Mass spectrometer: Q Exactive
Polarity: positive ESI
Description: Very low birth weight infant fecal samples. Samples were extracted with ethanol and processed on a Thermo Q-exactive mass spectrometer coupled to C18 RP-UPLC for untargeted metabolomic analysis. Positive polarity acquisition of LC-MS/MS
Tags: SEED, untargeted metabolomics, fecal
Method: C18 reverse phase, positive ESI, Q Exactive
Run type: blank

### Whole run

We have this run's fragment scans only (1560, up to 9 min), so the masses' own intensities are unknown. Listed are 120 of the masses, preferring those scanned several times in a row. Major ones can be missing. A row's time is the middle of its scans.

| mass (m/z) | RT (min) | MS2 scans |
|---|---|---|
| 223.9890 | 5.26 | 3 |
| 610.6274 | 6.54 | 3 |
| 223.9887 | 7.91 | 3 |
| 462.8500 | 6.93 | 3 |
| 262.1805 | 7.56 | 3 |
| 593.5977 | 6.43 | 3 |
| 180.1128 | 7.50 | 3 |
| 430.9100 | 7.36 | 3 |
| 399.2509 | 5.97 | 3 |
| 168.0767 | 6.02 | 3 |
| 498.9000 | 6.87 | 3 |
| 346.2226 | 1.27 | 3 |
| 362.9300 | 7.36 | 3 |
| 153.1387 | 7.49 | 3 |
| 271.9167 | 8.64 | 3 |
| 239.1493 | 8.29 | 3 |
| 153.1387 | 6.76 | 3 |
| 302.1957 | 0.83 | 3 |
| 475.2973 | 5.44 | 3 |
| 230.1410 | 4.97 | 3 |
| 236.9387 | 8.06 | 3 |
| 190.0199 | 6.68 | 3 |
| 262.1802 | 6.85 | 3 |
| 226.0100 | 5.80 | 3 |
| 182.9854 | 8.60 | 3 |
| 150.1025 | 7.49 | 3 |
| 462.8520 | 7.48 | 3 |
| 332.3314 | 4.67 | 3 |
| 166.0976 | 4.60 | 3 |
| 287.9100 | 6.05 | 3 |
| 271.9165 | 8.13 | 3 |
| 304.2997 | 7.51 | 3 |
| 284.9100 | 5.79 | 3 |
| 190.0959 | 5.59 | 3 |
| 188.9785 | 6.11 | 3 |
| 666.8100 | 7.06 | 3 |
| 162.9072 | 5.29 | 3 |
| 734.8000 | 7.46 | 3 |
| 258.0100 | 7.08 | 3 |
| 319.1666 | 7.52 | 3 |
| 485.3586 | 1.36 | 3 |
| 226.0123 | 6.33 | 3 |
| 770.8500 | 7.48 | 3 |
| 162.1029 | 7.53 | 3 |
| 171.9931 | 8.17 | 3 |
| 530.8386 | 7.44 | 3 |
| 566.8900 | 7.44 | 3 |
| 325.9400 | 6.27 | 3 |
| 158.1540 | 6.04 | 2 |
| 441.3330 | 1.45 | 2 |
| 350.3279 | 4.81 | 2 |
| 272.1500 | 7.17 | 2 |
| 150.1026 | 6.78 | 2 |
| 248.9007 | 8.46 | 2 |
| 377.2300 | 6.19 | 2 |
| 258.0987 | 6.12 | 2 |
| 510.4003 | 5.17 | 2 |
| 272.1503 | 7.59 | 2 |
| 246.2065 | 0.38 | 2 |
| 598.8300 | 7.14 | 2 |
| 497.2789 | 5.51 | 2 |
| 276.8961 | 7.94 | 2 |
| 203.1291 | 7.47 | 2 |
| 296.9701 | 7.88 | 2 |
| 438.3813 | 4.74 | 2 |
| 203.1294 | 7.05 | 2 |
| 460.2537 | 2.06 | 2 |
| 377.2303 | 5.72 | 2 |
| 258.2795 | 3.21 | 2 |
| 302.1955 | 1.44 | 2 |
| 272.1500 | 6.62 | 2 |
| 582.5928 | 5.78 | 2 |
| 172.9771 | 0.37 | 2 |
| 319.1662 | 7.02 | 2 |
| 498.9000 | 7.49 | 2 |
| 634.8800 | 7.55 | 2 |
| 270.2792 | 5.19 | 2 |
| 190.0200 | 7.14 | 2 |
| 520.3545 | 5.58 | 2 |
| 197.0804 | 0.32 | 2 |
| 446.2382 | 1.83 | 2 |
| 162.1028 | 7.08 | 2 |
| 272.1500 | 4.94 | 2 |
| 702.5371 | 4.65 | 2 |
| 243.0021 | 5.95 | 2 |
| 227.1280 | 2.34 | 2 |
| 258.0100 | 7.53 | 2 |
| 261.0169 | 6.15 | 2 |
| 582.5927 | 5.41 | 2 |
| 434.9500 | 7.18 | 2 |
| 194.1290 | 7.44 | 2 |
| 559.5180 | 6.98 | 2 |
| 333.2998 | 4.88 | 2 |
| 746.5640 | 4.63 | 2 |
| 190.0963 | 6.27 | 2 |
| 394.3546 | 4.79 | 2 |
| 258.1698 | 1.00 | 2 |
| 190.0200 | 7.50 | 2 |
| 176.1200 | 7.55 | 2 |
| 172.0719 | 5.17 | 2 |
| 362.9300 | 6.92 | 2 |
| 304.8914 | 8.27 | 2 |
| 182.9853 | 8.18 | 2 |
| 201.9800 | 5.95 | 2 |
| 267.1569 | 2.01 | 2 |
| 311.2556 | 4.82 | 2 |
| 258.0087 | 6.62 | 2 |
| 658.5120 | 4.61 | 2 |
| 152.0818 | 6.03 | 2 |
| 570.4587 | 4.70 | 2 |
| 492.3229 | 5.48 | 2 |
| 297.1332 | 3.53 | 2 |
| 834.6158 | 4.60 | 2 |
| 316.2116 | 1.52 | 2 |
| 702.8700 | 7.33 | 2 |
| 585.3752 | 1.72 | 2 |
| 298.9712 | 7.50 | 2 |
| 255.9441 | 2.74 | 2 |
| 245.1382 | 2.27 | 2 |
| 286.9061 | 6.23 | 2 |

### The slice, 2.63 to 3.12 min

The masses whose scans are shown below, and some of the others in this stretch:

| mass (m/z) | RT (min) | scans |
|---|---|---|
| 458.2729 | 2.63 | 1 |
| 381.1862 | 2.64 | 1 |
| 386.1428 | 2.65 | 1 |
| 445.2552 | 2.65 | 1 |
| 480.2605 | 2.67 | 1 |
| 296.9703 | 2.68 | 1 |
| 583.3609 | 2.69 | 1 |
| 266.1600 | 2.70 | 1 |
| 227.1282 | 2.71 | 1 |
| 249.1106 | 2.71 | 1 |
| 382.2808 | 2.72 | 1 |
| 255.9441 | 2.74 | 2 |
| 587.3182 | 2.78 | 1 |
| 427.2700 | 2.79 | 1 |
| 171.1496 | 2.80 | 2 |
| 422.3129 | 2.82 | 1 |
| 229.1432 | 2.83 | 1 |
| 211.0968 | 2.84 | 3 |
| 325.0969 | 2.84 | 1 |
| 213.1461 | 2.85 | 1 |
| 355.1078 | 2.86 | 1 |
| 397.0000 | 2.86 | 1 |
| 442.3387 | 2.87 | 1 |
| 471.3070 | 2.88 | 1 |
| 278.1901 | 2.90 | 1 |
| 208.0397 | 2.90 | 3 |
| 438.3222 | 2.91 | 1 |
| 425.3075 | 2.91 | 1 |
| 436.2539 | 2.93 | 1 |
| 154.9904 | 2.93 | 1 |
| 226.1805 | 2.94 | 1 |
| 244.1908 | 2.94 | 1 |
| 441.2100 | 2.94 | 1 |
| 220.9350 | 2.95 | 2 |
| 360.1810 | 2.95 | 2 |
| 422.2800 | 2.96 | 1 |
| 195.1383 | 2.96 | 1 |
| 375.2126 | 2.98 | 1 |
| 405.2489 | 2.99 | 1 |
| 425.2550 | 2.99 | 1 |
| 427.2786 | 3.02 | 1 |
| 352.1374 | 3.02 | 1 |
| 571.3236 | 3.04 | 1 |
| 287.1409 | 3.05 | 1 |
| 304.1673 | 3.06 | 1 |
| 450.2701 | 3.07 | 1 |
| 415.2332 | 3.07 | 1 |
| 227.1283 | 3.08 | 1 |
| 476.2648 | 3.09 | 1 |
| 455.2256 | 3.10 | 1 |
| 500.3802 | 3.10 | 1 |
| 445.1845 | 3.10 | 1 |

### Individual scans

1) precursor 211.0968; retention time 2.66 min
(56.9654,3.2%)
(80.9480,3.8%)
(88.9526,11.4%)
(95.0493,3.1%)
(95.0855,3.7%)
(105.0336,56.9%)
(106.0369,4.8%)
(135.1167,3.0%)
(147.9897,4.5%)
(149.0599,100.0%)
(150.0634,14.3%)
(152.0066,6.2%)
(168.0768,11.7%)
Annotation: Fragments: 149.0599 C9H9O2+, 105.0336 C7H5O+. Tentatively 2-(2-Hydroxyethoxy)ethyl benzoate, O=C(OCCOCCO)c1ccccc1 (C11H14O4, [M+H]+). Confidence 0.57. Likely class: Benzene and substituted derivatives.
Ranked candidates for C11H14O4 [M+H]+:
- 2-(2-Hydroxyethoxy)ethyl benzoate, O=C(OCCOCCO)c1ccccc1 (0.57)
- none of these (0.43)

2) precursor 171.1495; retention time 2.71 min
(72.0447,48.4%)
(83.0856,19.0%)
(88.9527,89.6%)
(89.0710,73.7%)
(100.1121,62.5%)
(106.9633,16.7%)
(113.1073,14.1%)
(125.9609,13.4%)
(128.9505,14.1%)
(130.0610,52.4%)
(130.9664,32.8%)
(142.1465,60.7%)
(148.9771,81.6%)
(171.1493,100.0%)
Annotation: Fragment formulas: 113.1073 C6H13N2+, 100.1121 C6H14N+, 89.0710 C3H9N2O+, 83.0856 C6H11+, 72.0447 C3H6NO+. Ion C9H19N2O+, likely [M+H]+ of C9H18N2O; structure open.

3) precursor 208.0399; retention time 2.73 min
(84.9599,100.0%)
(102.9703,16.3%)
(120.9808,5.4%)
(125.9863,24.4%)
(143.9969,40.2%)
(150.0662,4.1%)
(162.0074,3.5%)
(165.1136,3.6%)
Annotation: Likely calcium adduct ion: CaC7H10N3O2+. Confidence 0.80.

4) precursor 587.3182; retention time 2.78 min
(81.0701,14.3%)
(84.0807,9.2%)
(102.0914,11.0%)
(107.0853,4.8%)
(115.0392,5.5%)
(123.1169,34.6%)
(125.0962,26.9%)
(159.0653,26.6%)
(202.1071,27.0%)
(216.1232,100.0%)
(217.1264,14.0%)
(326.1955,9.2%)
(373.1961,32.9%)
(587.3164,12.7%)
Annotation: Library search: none. No confident formula. Fragments with one fitting formula: 123.1169 C9H15+, 115.0392 C5H7O3+, 84.0807 C5H10N+, 81.0701 C6H9+.

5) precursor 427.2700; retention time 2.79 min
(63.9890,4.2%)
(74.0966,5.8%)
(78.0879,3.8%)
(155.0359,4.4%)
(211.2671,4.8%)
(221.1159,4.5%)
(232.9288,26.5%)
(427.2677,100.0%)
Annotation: Tentative composition C21H40NaO7+. This ion alone may not settle the call.

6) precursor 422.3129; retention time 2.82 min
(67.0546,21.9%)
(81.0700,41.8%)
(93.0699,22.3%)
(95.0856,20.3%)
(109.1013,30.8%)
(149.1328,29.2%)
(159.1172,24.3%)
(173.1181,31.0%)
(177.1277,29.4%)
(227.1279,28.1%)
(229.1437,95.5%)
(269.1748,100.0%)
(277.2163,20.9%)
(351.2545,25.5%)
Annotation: Fragment formulas: 229.1437 C12H21O4+, 81.0700 C6H9+. Ion formula C21H44NO7+; adduct and structure open. Confidence 0.97. Likely class: Fatty Acyls.

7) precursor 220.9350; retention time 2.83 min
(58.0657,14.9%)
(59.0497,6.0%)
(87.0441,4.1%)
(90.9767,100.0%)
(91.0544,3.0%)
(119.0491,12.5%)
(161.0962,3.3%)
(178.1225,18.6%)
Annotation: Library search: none. No confident formula.

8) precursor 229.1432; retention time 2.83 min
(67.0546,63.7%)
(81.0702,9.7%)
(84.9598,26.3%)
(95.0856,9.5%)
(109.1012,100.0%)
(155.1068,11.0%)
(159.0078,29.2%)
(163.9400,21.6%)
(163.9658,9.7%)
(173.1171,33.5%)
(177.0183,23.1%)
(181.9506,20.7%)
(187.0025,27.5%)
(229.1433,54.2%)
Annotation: Ion C12H21O4+, likely [M+H]+ of C12H20O4; structure open. Confidence 0.86.

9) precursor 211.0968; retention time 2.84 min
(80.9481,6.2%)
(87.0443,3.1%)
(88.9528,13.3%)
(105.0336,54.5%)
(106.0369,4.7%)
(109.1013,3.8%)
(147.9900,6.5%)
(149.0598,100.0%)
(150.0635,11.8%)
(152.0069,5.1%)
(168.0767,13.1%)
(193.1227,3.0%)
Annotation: Assigned ions: 149.0598 C9H9O2+, 105.0336 C7H5O+. Tentatively 2-(2-Hydroxyethoxy)ethyl benzoate, O=C(OCCOCCO)c1ccccc1 (C11H14O4, [M+H]+). Confidence 0.56. Likely class: Benzene and substituted derivatives.
Ranked candidates for C11H14O4 [M+H]+:
- 2-(2-Hydroxyethoxy)ethyl benzoate, O=C(OCCOCCO)c1ccccc1 (0.56)
- none of these (0.44)

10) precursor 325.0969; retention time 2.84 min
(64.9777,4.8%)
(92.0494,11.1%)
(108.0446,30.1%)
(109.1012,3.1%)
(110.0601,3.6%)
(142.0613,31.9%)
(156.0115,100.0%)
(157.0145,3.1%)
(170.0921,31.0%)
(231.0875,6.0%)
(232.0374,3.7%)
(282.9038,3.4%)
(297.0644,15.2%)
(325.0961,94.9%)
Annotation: Fragments: 170.0921 C7H12N3O2+, 156.0115 C6H6NO2S+, 142.0613 C5H8N3O2+, 108.0446 C6H6NO+. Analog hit: sulfacytine | CCn1ccc(NS(=O)(=O)c2ccc(N)cc2)nc1=O | [M+H]+ | delta +30.0106 | +CH2O. Likely C13H16N4O4S, observed as [M+H]+. The scaffold is a hypothesis.

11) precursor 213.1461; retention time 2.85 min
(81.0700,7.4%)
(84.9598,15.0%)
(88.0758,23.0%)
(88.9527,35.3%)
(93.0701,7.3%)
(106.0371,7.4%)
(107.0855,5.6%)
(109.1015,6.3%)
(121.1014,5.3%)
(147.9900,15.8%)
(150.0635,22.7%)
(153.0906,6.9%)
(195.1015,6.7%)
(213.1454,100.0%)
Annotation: Tentative composition C10H22NaO3+. This ion alone may not settle the call.

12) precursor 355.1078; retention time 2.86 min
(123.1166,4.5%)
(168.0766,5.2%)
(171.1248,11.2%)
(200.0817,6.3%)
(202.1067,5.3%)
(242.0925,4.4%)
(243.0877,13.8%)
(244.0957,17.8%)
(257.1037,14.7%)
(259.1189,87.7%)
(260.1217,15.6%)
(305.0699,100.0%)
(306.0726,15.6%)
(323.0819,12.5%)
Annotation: Peaks explained: 323.0819 C13H15N4O4S+, 305.0699 C13H13N4O3S+, 259.1189 C13H15N4O2+, 257.1037 C13H13N4O2+, 243.0877 C12H11N4O2+, 171.1248 C7H15N4O+. Ion C14H19N4O5S+, likely [M+H]+ of C14H18N4O5S; structure open. Confidence 0.96.

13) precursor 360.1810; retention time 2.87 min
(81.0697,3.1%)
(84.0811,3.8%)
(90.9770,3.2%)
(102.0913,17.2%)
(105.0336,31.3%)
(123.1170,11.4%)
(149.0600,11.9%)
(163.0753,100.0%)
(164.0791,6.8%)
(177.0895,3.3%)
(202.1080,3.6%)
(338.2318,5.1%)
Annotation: Peaks explained: 163.0753 C10H11O2+, 105.0336 C7H5O+. Tentatively Di(propylene glycol) dibenzoate, CC(COCC(C)OC(=O)c1ccccc1)OC(=O)c1ccccc1 (C20H22O5, [M+NH4]+). Confidence 0.60. Likely class: Benzene and substituted derivatives.
Ranked candidates for C20H22O5 [M+NH4]+:
- Di(propylene glycol) dibenzoate, CC(COCC(C)OC(=O)c1ccccc1)OC(=O)c1ccccc1 (0.60)
- 2-(2-benzoyloxypropoxy)propyl benzoate, CC(COC(=O)c1ccccc1)OCC(C)OC(=O)c1ccccc1 (0.14)
- 2-(1-benzoyloxypropan-2-yloxy)propyl benzoate, CC(COC(=O)c1ccccc1)OC(C)COC(=O)c1ccccc1 (0.06)
- 3-(3-benzoyloxypropoxy)propyl benzoate, O=C(OCCCOCCCOC(=O)c1ccccc1)c1ccccc1 (0.04)
- none of these (0.16)

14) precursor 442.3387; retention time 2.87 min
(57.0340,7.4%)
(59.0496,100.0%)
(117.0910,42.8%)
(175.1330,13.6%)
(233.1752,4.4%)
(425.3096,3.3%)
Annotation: Assigned product ions: 233.1752 C12H25O4+, 175.1330 C9H19O3+, 117.0910 C6H13O2+, 59.0496 C3H7O+, 57.0340 C3H5O+. Likely PPG (7), CC(O)COC(C)COC(C)COC(C)COC(C)COC(C)COC(C)CO (C21H44O8, [M+NH4]+). Confidence 0.86. Likely class: Organooxygen compounds.
Ranked candidates for C21H44O8 [M+NH4]+:
- PPG (7), CC(O)COC(C)COC(C)COC(C)COC(C)COC(C)COC(C)CO (0.86)
- CC(O)COCC(C)OCC(C)OCC(C)OCC(C)OCC(C)OCC(C)O (0.03)
- none of these (0.11)

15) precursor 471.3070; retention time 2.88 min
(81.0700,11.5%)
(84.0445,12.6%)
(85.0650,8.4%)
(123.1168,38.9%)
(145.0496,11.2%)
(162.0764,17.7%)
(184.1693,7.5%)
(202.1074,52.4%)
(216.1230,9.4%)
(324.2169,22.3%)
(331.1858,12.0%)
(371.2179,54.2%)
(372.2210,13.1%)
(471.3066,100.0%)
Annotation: Fragment formulas: 371.2179 C18H31N2O6+, 324.2169 C18H30NO4+, 202.1074 C9H16NO4+, 162.0764 C6H12NO4+, 123.1168 C9H15+, 84.0445 C4H6NO+. Tentative composition C24H43N2O7+. Confidence 0.78.

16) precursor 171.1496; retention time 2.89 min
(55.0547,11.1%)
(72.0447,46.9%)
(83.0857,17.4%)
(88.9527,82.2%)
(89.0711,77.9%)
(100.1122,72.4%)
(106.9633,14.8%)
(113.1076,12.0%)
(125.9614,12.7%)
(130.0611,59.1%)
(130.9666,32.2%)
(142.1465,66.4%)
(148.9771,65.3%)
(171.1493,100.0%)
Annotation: Fragments: 100.1122 C6H14N+, 89.0711 C3H9N2O+. Ion C9H19N2O+, likely [M+H]+ of C9H18N2O; structure open. Confidence 0.89.
Ranked candidates for C9H18N2O [M+H]+:
- 3-Cyclohexyl-1,1-dimethylurea, CN(C)C(=O)NC1CCCCC1 (0.32)
- 1-Cyclohexyl-3-ethylurea, CCNC(=O)NC1CCCCC1 (0.04)
- none of these (0.64)

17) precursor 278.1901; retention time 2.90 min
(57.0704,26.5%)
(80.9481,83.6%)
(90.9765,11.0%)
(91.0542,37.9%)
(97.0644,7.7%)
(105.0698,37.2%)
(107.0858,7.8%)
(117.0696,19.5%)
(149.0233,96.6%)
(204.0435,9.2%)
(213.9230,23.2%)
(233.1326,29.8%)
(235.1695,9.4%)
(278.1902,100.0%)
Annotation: Assigned product ions: 233.1326 C18H17+, 117.0696 C9H9+, 107.0858 C8H11+, 105.0698 C8H9+, 91.0542 C7H7+, 57.0704 C4H9+. Ion formula C20H24N+; adduct and structure open.

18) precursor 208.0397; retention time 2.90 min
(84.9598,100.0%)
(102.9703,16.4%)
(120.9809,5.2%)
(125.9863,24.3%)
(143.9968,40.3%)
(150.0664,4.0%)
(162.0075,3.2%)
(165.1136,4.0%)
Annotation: Likely calcium adduct ion: CaC7H10N3O2+. Confidence 0.80.

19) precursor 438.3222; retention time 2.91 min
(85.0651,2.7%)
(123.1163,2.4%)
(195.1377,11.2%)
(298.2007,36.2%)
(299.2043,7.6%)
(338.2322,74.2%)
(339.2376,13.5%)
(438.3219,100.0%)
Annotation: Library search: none. Candidate ion formulas, none certain: C25H44NO5+, score 0.64.

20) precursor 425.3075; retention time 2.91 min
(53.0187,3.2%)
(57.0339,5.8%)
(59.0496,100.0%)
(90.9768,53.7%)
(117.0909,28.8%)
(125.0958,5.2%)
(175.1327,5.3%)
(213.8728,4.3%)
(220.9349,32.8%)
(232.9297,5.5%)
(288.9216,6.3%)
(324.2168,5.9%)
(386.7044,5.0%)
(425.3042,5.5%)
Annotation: Likely PPG (7), CC(O)COC(C)COC(C)COC(C)COC(C)COC(C)COC(C)CO (C21H44O8, [M+H]+). Confidence 0.73. Likely class: Organooxygen compounds.
Ranked candidates for C21H44O8 [M+H]+:
- PPG (7), CC(O)COC(C)COC(C)COC(C)COC(C)COC(C)COC(C)CO (0.73)
- none of these (0.27)

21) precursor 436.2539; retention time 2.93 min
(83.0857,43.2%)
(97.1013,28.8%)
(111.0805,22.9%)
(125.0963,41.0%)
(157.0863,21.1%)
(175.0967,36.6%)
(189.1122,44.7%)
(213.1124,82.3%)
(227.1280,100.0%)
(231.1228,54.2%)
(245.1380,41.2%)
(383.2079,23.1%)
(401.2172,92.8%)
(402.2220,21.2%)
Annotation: Fragments: 401.2172 C20H33O8+, 227.1280 C12H19O4+. Tentative composition C20H38NO9+.

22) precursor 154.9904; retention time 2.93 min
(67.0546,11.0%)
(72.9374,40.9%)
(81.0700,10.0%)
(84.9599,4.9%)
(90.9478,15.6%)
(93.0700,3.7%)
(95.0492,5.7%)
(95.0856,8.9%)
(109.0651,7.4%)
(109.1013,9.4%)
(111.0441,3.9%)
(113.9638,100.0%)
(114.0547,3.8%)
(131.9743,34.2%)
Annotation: Likely iron adduct ion: FeC4H7N2O+. Confidence 0.96.

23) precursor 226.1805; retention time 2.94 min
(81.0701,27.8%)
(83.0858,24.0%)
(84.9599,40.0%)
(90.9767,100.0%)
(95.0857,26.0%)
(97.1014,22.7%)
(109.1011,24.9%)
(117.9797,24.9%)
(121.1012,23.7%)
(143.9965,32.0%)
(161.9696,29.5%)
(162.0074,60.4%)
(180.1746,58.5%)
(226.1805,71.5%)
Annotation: Tentative composition C13H24NO2+. This scan alone may not settle the call. Confidence 0.86.

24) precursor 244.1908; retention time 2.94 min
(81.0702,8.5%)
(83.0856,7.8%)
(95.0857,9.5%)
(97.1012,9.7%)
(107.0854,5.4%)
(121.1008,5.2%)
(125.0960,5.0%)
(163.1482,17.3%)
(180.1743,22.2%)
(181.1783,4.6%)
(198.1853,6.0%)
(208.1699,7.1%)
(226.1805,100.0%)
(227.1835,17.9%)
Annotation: Assigned ions: 226.1805 C13H24NO2+, 180.1743 C12H22N+, 163.1482 C12H19+. Ion C13H26NO3+, likely [M+H]+ of C13H25NO3; structure open. Confidence 0.92.
Ranked candidates for C13H25NO3 [M+H]+:
- 13-amino-13-oxotridecanoic acid, NC(=O)CCCCCCCCCCCC(=O)O (in silico) (0.08)
- N-Undecanoylglycine, CCCCCCCCCCC(=O)NCC(=O)O (0.05)
- NCCCC(=O)CCCCCCCCC(=O)O (in silico) (0.04)
- none of these (0.83)

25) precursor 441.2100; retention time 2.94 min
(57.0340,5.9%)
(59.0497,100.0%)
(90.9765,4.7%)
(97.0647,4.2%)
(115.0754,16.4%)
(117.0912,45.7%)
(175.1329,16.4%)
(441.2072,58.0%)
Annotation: Fragments: 175.1329 C9H19O3+, 117.0912 C6H13O2+, 115.0754 C6H11O2+, 97.0647 C6H9O+, 59.0497 C3H7O+, 57.0340 C3H5O+. Ion C20H34NaO9+, likely [M+Na]+ of C20H34O9; structure open. Confidence 0.86.

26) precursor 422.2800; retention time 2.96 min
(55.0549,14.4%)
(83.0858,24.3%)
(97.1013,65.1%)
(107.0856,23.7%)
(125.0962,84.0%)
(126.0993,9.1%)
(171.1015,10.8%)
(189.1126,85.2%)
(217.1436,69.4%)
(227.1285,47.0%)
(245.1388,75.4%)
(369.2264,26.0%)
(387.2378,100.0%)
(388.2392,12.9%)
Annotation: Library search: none. No confident formula. Fragments with one fitting formula: 107.0856 C8H11+, 97.1013 C7H13+, 83.0858 C6H11+, 55.0549 C4H7+.

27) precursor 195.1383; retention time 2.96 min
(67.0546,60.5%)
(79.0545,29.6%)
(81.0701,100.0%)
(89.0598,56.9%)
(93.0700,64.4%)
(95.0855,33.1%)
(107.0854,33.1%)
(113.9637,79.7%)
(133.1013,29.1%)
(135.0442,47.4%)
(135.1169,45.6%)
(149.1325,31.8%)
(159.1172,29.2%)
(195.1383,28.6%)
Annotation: Peaks explained: 135.1169 C10H15+, 107.0854 C8H11+, 95.0855 C7H11+, 93.0700 C7H9+, 81.0701 C6H9+, 67.0546 C5H7+. Ion formula C12H19O2+; adduct and structure open. Confidence 1.00.

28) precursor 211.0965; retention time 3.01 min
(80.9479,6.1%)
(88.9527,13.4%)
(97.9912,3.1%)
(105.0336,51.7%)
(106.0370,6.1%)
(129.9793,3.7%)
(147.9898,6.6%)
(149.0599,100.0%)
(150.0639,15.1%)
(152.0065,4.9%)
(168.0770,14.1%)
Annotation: Peaks explained: 149.0599 C9H9O2+, 105.0336 C7H5O+. Tentatively 2-(2-Hydroxyethoxy)ethyl benzoate, O=C(OCCOCCO)c1ccccc1 (C11H14O4, [M+H]+). Confidence 0.57. Likely class: Benzene and substituted derivatives.
Ranked candidates for C11H14O4 [M+H]+:
- 2-(2-Hydroxyethoxy)ethyl benzoate, O=C(OCCOCCO)c1ccccc1 (0.57)
- none of these (0.43)

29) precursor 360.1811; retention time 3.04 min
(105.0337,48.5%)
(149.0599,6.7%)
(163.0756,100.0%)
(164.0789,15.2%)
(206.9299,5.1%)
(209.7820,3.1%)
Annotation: Fragments: 163.0756 C10H11O2+, 149.0599 C9H9O2+, 105.0337 C7H5O+. Tentatively Di(propylene glycol) dibenzoate, CC(COCC(C)OC(=O)c1ccccc1)OC(=O)c1ccccc1 (C20H22O5, [M+NH4]+). Confidence 0.62. Likely class: Benzene and substituted derivatives.
Ranked candidates for C20H22O5 [M+NH4]+:
- Di(propylene glycol) dibenzoate, CC(COCC(C)OC(=O)c1ccccc1)OC(=O)c1ccccc1 (0.62)
- 2-(2-benzoyloxypropoxy)propyl benzoate, CC(COC(=O)c1ccccc1)OCC(C)OC(=O)c1ccccc1 (0.14)
- 2-(1-benzoyloxypropan-2-yloxy)propyl benzoate, CC(COC(=O)c1ccccc1)OC(C)COC(=O)c1ccccc1 (0.06)
- 3-(3-benzoyloxypropoxy)propyl benzoate, O=C(OCCCOCCCOC(=O)c1ccccc1)c1ccccc1 (0.04)
- none of these (0.14)

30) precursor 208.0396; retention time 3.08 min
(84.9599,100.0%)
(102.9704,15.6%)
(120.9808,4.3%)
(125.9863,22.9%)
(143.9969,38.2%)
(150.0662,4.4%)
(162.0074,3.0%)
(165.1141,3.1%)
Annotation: Likely calcium adduct ion: CaC7H10N3O2+. Confidence 0.80.

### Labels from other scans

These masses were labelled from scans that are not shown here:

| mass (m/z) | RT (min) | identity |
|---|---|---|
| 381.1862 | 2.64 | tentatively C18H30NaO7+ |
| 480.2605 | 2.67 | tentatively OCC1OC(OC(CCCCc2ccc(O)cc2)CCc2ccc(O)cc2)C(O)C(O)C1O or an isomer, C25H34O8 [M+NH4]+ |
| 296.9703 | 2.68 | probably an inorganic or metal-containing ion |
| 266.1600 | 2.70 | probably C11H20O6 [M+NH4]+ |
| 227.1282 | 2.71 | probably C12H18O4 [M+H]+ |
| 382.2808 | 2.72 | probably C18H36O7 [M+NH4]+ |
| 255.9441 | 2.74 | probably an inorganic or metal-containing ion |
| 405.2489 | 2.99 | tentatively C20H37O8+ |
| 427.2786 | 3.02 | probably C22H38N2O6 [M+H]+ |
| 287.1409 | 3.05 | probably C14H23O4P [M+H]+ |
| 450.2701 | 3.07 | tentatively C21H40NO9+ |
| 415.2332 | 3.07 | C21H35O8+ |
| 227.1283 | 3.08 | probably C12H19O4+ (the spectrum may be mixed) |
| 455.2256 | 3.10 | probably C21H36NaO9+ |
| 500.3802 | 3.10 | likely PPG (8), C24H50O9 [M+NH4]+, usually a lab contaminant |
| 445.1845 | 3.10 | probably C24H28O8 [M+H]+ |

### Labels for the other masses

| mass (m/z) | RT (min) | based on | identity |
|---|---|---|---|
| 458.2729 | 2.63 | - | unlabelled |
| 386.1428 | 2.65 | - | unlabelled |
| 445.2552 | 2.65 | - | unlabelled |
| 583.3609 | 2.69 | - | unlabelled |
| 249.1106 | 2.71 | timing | probably [M+Na]+ of the molecule that gives 227.1282 (C12H18O4) |
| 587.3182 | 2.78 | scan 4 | unlabelled |
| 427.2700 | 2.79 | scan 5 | tentatively C21H40NaO7+ |
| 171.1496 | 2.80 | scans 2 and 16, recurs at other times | probably C9H18N2O [M+H]+ (perhaps background, or a peak's tail) |
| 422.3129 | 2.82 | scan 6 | C21H44NO7+ |
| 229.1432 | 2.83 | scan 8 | probably C12H20O4 [M+H]+ |
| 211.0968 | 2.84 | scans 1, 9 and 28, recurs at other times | tentatively 2-(2-Hydroxyethoxy)ethyl benzoate, C11H14O4 [M+H]+, usually a lab contaminant (perhaps background, or a peak's tail) |
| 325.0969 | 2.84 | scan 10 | probably C13H16N4O4S [M+H]+ |
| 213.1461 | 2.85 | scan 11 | tentatively C10H22NaO3+ |
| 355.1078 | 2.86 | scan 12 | probably C14H18N4O5S [M+H]+ |
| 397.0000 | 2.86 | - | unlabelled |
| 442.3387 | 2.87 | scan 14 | likely PPG (7), C21H44O8 [M+NH4]+, usually a lab contaminant |
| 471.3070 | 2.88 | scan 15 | tentatively C24H43N2O7+ |
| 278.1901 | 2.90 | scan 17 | probably C20H24N+ |
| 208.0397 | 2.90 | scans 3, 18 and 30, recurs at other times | probably a calcium adduct ion (perhaps background, or a peak's tail) |
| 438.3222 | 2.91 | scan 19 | unlabelled |
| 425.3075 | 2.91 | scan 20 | likely PPG (7), C21H44O8 [M+H]+, usually a lab contaminant |
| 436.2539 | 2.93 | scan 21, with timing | probably [M+NH4]+ of the molecule that gives 441.2100 (C20H34O9) |
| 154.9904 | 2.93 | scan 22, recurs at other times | probably an iron adduct ion (perhaps background, or a peak's tail) |
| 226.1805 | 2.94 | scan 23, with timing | probably [M+H-H2O]+ of the molecule that gives 244.1908 (C13H25NO3) |
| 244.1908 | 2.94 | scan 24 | probably C13H25NO3 [M+H]+ |
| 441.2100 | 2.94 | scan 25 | probably C20H34O9 [M+Na]+ |
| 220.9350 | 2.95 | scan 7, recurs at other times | unlabelled (perhaps background, or a peak's tail) |
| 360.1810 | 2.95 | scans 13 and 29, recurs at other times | tentatively Di(propylene glycol) dibenzoate, C20H22O5 [M+NH4]+, usually a lab contaminant (perhaps background, or a peak's tail) |
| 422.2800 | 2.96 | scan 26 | unlabelled |
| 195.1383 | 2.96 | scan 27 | C12H19O2+ |
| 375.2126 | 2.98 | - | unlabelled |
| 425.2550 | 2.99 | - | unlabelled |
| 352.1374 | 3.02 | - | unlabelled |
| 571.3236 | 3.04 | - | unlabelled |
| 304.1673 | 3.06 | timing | probably [M+NH4]+ of the molecule that gives 287.1409 (C14H23O4P) |
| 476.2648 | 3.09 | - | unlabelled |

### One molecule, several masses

- At 2.71 min, 2 masses probably come from one molecule, C12H18O4: 227.1282 [M+H]+ and 249.1106 [M+Na]+.
- At 2.94 min, 2 masses probably come from one molecule, C13H25NO3: 244.1908 [M+H]+ and 226.1805 [M+H-H2O]+.
- At 2.94 min, 2 masses probably come from one molecule, C20H34O9: 441.2100 [M+Na]+ and 436.2539 [M+NH4]+.
- At 3.05 min, 2 masses probably come from one molecule, C14H23O4P: 287.1409 [M+H]+ and 304.1673 [M+NH4]+.